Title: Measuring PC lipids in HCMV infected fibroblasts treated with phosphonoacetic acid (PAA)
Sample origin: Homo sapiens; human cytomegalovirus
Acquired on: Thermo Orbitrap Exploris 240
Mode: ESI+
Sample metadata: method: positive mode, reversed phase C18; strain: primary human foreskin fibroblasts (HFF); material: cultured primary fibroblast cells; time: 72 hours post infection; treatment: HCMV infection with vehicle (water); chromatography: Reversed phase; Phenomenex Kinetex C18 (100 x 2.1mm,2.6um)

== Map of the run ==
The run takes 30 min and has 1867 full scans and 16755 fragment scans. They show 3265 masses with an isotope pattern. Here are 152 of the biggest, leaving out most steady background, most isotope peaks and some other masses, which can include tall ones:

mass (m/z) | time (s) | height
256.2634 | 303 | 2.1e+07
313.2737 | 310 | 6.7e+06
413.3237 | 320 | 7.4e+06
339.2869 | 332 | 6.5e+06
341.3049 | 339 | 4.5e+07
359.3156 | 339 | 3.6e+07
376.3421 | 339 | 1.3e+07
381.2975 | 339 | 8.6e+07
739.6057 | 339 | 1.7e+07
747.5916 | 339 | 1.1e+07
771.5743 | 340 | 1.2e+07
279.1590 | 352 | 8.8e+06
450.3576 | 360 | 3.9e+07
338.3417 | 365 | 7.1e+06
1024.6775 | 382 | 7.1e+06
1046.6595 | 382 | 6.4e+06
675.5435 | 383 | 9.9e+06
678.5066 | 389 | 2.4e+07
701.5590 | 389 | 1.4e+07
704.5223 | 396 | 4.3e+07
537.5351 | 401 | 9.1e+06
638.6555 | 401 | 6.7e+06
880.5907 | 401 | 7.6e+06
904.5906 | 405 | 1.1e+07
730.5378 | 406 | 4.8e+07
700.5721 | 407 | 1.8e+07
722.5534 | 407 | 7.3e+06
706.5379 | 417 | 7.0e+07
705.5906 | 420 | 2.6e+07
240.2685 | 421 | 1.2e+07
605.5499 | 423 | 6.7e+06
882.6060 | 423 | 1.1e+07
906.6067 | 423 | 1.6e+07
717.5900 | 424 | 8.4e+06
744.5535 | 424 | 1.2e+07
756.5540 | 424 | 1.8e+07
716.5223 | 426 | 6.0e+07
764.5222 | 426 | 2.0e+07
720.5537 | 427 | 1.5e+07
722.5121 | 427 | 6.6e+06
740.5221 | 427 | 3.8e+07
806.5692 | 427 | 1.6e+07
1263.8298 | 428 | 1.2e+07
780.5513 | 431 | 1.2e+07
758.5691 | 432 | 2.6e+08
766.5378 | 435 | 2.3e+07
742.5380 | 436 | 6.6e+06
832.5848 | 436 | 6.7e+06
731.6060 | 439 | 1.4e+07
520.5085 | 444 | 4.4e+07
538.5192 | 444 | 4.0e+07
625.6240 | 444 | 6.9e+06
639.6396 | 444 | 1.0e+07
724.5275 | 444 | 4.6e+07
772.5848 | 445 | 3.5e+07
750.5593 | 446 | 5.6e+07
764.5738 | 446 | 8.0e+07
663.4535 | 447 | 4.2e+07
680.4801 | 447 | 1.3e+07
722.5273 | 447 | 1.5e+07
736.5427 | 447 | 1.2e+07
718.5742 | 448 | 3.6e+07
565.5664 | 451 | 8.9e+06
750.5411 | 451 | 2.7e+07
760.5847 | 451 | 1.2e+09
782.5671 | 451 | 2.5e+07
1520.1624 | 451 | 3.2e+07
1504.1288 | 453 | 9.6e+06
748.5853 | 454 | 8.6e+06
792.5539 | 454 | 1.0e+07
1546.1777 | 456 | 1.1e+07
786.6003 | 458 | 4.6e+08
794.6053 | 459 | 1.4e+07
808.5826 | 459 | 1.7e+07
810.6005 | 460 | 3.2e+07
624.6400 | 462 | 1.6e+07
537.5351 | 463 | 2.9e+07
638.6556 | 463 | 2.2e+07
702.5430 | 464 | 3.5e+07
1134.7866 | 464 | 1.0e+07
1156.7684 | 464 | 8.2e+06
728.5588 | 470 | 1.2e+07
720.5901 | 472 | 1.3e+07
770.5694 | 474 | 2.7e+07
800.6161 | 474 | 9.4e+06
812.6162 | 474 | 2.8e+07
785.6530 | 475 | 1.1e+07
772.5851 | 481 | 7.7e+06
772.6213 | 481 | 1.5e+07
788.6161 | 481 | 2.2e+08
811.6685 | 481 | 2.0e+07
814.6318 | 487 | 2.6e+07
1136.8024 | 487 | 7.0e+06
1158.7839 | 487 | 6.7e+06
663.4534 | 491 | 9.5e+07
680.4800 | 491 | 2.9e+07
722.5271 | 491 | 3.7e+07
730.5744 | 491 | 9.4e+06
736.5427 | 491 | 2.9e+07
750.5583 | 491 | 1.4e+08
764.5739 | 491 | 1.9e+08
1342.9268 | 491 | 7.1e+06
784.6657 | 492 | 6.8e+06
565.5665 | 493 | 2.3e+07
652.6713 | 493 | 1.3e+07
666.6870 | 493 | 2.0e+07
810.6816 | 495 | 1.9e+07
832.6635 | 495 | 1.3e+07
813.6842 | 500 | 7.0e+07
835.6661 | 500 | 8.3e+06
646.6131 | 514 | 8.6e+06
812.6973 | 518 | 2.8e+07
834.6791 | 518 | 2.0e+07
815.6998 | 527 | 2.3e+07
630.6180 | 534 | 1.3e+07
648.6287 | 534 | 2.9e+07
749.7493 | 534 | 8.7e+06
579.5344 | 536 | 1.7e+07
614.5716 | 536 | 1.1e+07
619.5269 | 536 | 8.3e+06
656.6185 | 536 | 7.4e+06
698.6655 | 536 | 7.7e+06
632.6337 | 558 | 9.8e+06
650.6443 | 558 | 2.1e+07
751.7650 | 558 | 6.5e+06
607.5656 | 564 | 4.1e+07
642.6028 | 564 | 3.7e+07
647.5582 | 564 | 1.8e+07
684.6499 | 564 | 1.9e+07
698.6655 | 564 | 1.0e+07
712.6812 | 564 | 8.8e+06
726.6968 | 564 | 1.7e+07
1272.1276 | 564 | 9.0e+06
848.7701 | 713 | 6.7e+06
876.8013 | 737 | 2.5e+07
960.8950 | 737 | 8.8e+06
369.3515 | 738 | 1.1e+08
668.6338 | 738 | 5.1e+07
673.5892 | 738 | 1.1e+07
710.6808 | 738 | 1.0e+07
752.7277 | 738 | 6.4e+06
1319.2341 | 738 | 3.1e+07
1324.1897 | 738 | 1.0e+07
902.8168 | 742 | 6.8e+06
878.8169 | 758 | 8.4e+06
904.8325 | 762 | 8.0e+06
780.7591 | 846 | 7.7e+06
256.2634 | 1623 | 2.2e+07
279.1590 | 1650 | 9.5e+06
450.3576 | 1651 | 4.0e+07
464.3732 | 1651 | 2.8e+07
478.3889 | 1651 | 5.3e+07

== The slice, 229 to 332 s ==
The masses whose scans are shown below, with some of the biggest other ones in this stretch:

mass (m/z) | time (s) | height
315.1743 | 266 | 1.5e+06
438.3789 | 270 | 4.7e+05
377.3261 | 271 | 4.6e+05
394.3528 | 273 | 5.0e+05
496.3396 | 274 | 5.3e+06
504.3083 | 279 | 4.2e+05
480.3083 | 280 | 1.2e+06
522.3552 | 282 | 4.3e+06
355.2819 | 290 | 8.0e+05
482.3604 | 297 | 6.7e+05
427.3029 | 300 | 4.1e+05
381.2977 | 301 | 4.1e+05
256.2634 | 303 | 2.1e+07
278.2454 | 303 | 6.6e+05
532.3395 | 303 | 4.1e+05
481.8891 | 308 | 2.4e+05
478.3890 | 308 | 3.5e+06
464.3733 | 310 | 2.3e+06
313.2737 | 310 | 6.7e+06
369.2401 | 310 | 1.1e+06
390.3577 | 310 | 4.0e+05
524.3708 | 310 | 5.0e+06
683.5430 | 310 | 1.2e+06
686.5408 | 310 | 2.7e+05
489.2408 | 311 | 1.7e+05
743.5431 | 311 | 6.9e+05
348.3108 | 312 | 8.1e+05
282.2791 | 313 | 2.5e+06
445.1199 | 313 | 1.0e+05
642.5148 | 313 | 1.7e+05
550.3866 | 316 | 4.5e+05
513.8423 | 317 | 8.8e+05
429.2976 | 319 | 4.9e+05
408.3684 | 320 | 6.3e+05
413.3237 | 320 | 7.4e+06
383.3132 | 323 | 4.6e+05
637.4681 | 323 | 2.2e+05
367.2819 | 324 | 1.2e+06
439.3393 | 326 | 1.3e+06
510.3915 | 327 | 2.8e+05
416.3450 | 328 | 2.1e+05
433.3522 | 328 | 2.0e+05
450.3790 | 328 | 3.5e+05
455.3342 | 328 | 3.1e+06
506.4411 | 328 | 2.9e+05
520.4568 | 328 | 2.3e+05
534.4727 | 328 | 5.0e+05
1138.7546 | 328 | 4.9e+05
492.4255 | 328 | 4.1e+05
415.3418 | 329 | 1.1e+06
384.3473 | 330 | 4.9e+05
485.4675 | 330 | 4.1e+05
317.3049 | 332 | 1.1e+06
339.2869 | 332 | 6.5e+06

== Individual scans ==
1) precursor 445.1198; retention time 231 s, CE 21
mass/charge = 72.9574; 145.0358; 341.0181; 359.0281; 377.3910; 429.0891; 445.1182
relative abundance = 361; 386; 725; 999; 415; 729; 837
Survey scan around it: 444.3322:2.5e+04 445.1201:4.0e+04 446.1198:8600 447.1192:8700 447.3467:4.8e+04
Reads as siloxane background ion. A better scan would help confirm this.

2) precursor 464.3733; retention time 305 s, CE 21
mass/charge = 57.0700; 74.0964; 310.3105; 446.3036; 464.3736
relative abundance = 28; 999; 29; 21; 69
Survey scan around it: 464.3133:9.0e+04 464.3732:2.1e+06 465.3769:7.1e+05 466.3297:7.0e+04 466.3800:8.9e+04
Best ion formula, uncertain: C28H50NO4+.
Peak assignments: 74.0964 C4H12N+; 464.3736 C28H50NO4+ precursor

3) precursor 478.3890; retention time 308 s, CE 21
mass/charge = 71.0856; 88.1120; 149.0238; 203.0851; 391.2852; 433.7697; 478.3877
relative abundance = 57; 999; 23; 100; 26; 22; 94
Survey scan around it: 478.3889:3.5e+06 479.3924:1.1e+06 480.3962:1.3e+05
Best ion formula, uncertain: C29H52NO4+.
Peak assignments: 71.0856 C5H11+; 88.1120 C5H14N+; 478.3877 C29H52NO4+ precursor

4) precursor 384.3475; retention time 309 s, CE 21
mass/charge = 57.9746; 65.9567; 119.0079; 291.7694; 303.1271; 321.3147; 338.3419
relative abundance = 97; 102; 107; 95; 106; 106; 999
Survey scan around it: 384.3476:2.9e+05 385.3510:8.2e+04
The ion is C23H46NO3+.
Peak assignments: 321.3147 C22H41O+ loss of CH5NO2; 338.3419 C22H44NO+ loss of CH2O2

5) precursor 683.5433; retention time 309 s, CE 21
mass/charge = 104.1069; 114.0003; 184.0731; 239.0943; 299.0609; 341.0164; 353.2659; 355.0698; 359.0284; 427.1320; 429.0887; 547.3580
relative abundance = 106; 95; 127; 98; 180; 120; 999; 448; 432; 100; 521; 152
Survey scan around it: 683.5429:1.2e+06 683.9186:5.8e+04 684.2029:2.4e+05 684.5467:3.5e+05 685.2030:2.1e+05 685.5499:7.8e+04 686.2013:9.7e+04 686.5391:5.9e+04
Reads as siloxane background ion.

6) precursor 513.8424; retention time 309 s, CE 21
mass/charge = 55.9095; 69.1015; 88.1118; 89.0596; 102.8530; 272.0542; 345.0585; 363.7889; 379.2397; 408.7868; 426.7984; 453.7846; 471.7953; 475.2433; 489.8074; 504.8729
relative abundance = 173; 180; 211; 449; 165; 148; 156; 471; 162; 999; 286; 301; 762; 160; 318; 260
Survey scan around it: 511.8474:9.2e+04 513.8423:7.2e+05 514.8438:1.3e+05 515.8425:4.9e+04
Reads as inorganic or metal-containing ion.

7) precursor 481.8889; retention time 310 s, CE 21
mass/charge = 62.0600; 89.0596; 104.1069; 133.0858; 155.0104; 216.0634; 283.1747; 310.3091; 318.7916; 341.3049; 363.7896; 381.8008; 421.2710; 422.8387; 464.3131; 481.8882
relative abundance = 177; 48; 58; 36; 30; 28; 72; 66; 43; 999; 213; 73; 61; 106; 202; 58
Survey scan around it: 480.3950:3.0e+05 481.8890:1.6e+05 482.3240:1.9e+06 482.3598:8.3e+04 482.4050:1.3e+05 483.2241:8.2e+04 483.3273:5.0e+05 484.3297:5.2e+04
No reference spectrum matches. Formula: undetermined. The spectrum may be mixed.

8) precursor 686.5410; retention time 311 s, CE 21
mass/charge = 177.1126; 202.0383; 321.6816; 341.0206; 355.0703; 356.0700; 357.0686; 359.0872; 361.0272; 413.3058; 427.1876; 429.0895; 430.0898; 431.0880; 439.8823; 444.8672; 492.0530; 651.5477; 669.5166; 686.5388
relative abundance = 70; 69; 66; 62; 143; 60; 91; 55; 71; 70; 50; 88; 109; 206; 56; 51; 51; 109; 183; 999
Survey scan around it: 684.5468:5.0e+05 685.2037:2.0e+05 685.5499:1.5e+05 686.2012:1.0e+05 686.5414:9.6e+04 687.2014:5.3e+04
The ion is C35H76NO11+. A better scan would help confirm this. The spectrum may be mixed.

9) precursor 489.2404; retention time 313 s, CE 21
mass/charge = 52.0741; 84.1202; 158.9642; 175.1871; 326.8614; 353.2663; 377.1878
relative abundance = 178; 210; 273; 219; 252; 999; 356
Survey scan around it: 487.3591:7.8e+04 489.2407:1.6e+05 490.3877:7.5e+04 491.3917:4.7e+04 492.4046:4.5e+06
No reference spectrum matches. Ranked ion formulas (unconfirmed): C22H43NaO6PS+ 0.19.

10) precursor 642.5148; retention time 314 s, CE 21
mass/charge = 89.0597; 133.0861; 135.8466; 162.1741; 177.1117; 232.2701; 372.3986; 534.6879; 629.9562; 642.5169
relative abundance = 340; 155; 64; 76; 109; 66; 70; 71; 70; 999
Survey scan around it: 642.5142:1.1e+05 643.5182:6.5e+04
Likely formula C33H68O10 ([M+NH4]+, ion C33H72NO10+).
Peak assignments: 89.0597 C4H9O2+; 133.0861 C6H13O3+; 177.1117 C8H17O4+; 642.5169 C33H72NO10+ precursor
Possible structures for C33H68O10 [M+NH4]+ (probability): 0.20 CCCCCCCCCCCCCCCOCCOCCOCCOCCOCCOCCOCCOCCOCCO; 0.80 something else

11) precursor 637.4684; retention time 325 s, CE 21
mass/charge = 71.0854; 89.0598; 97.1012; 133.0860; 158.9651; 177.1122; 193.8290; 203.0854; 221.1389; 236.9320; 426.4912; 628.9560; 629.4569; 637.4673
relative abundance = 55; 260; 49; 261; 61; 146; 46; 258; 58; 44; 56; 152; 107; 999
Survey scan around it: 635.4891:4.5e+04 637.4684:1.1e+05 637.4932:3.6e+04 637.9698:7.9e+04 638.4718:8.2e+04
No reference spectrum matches. Ranked ion formulas (unconfirmed): C37H65O8+ 0.33. The spectrum may be mixed.

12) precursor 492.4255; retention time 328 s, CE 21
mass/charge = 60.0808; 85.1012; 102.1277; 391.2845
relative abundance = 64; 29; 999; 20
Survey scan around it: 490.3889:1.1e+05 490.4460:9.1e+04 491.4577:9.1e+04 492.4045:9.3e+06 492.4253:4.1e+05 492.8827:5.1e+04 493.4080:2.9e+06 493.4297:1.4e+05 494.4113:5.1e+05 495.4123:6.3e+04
Best ion formula, uncertain: C27H58NO6+. This ion alone may not settle the call. The spectrum may be mixed.
Peak assignments: 60.0808 C3H10N+; 102.1277 C6H16N+

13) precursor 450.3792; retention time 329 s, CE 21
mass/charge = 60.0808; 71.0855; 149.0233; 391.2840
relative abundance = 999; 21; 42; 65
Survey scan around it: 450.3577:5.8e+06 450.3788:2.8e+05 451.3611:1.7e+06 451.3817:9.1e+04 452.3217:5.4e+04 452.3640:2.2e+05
Best ion formula, uncertain: C24H52NO6+. This ion alone may not settle the call. The spectrum may be mixed.

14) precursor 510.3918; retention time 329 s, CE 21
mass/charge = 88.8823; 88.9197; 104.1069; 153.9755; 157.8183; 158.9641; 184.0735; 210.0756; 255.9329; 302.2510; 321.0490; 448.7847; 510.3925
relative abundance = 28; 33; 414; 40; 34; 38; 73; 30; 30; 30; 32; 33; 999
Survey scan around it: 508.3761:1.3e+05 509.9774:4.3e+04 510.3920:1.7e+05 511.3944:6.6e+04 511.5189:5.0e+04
Probably LPC O-18:0, C26H56NO6P, as [M+H]+.
Peak assignments: 104.1069 C5H14NO+; 184.0735 C5H15NO4P+; 510.3925 C26H57NO6P+ precursor

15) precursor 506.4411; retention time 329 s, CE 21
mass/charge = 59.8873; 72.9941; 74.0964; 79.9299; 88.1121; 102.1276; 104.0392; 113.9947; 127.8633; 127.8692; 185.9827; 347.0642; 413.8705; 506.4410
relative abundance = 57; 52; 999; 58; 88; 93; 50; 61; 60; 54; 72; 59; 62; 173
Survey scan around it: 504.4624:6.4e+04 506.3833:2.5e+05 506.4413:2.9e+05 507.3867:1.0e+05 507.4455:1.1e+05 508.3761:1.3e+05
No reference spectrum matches. Ranked ion formulas (unconfirmed): C28H60NO6+ 0.58.

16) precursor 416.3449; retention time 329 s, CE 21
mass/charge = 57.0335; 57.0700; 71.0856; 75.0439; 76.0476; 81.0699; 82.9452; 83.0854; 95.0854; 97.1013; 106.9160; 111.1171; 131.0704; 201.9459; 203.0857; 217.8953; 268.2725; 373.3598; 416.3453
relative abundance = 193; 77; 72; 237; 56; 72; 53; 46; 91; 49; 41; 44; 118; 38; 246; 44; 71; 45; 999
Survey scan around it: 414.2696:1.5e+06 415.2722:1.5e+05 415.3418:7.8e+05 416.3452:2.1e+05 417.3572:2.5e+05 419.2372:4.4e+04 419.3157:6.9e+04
The ion is C24H47O5+. Class: Glycerolipids. The selected precursor is its M+1 isotope peak.

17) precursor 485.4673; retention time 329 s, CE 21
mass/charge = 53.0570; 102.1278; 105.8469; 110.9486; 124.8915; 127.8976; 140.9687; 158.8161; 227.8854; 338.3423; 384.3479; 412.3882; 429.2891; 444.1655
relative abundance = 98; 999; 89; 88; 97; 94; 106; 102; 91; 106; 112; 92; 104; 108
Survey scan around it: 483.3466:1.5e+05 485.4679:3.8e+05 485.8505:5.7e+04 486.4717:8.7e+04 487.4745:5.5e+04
Best ion formula, uncertain: C29H61N2O3+. A better scan would help confirm this.
Peak assignments: 102.1278 C6H16N+; 338.3423 C22H44NO+; 384.3479 C23H46NO3+

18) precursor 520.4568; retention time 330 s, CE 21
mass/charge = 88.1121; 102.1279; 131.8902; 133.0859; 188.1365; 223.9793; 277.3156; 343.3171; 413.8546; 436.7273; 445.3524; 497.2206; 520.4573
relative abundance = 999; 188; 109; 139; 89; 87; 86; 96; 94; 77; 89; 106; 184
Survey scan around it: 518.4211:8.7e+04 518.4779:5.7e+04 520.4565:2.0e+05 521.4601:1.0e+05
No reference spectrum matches. Ranked ion formulas (unconfirmed): C29H62NO6+ 0.41.

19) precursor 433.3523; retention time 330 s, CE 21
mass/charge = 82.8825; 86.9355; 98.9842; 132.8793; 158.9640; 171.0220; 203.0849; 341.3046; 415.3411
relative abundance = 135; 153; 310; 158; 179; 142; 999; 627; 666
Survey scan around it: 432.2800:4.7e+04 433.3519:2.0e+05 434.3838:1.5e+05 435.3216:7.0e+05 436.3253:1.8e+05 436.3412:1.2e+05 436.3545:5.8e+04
The ion is C24H49O6+.

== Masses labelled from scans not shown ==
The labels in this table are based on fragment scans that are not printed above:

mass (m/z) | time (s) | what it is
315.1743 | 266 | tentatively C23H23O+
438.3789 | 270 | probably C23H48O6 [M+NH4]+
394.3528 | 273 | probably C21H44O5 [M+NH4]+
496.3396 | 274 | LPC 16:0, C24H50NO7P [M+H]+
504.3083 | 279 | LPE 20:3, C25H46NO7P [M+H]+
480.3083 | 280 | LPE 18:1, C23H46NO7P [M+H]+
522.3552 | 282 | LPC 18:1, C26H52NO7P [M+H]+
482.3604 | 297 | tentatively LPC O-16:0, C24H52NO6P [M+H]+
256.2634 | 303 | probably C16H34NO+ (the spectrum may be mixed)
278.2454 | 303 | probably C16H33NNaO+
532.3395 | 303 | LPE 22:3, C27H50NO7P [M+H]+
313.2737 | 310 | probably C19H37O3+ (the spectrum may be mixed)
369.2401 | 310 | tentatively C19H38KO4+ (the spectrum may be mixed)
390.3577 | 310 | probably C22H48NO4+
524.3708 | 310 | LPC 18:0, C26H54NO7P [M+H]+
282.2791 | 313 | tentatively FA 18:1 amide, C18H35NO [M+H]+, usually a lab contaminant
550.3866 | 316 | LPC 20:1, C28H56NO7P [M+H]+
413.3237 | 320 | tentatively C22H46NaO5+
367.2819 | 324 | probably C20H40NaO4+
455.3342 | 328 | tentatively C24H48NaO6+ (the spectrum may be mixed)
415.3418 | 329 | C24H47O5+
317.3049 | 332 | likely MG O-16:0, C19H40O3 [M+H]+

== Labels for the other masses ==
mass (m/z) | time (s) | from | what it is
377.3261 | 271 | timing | probably [M+H]+ of the molecule that gives 394.3528 (C21H44O5)
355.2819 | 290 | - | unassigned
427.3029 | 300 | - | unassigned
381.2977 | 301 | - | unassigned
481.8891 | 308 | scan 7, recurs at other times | unassigned (perhaps background, or a peak's tail)
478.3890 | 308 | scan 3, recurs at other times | tentatively C29H52NO4+ (perhaps background, or a peak's tail)
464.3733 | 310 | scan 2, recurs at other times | tentatively C28H50NO4+ (perhaps background, or a peak's tail)
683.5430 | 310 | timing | probably [2M+Na]+ of the molecule that gives 369.2401 (tentatively C19H38O4)
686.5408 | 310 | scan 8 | probably C35H76NO11+ (the spectrum may be mixed)
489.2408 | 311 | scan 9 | unassigned
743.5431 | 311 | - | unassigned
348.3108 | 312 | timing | probably [M+NH4]+ of the molecule that gives 369.2401 (tentatively C19H38O4)
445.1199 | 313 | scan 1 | probably a siloxane background ion
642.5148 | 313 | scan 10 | probably C33H68O10 [M+NH4]+
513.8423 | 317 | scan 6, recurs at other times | probably an inorganic or metal-containing ion (perhaps background, or a peak's tail)
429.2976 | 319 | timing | probably [M+K]+ of the molecule that gives 413.3237 (tentatively C22H46O5)
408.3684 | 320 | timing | probably [M+NH4]+ of the molecule that gives 413.3237 (tentatively C22H46O5)
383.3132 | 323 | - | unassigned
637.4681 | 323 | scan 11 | unassigned
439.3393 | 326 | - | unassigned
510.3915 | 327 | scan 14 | likely LPC O-18:0, C26H56NO6P [M+H]+
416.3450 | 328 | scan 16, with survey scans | probably an isotope peak of 415.3418
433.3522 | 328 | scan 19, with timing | probably [M+H]+ of the molecule that gives 455.3342 (tentatively C24H48O6)
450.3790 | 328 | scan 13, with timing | probably [M+NH4]+ of the molecule that gives 455.3342 (tentatively C24H48O6)
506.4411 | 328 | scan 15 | unassigned
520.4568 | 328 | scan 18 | unassigned
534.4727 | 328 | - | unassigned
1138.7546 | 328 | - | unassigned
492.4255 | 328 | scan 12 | tentatively C27H58NO6+ (the spectrum may be mixed)
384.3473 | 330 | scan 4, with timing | C23H46NO3+, probably an in-source fragment of the molecule that gives 485.4675 (tentatively C29H61N2O3+)
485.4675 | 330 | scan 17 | tentatively C29H61N2O3+
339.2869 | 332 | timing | probably [M+Na]+ of the molecule that gives 317.3049 (likely MG O-16:0)

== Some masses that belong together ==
- At 273 s, 2 masses probably come from one molecule, C21H44O5: 394.3528 [M+NH4]+ and 377.3261 [M+H]+.
- At 310 s, 3 masses probably come from one molecule, C19H38O4: 369.2401 [M+K]+, 348.3108 [M+NH4]+ and 683.5430 [2M+Na]+.
- At 320 s, 3 masses probably come from one molecule, C22H46O5: 413.3237 [M+Na]+, 408.3684 [M+NH4]+ and 429.2976 [M+K]+.
- At 328 s, 3 masses probably come from one molecule, C24H48O6: 455.3342 [M+Na]+, 433.3522 [M+H]+ and 450.3790 [M+NH4]+.
- At 332 s, 2 masses probably come from one molecule, likely MG O-16:0 (C19H40O3): 317.3049 [M+H]+ and 339.2869 [M+Na]+.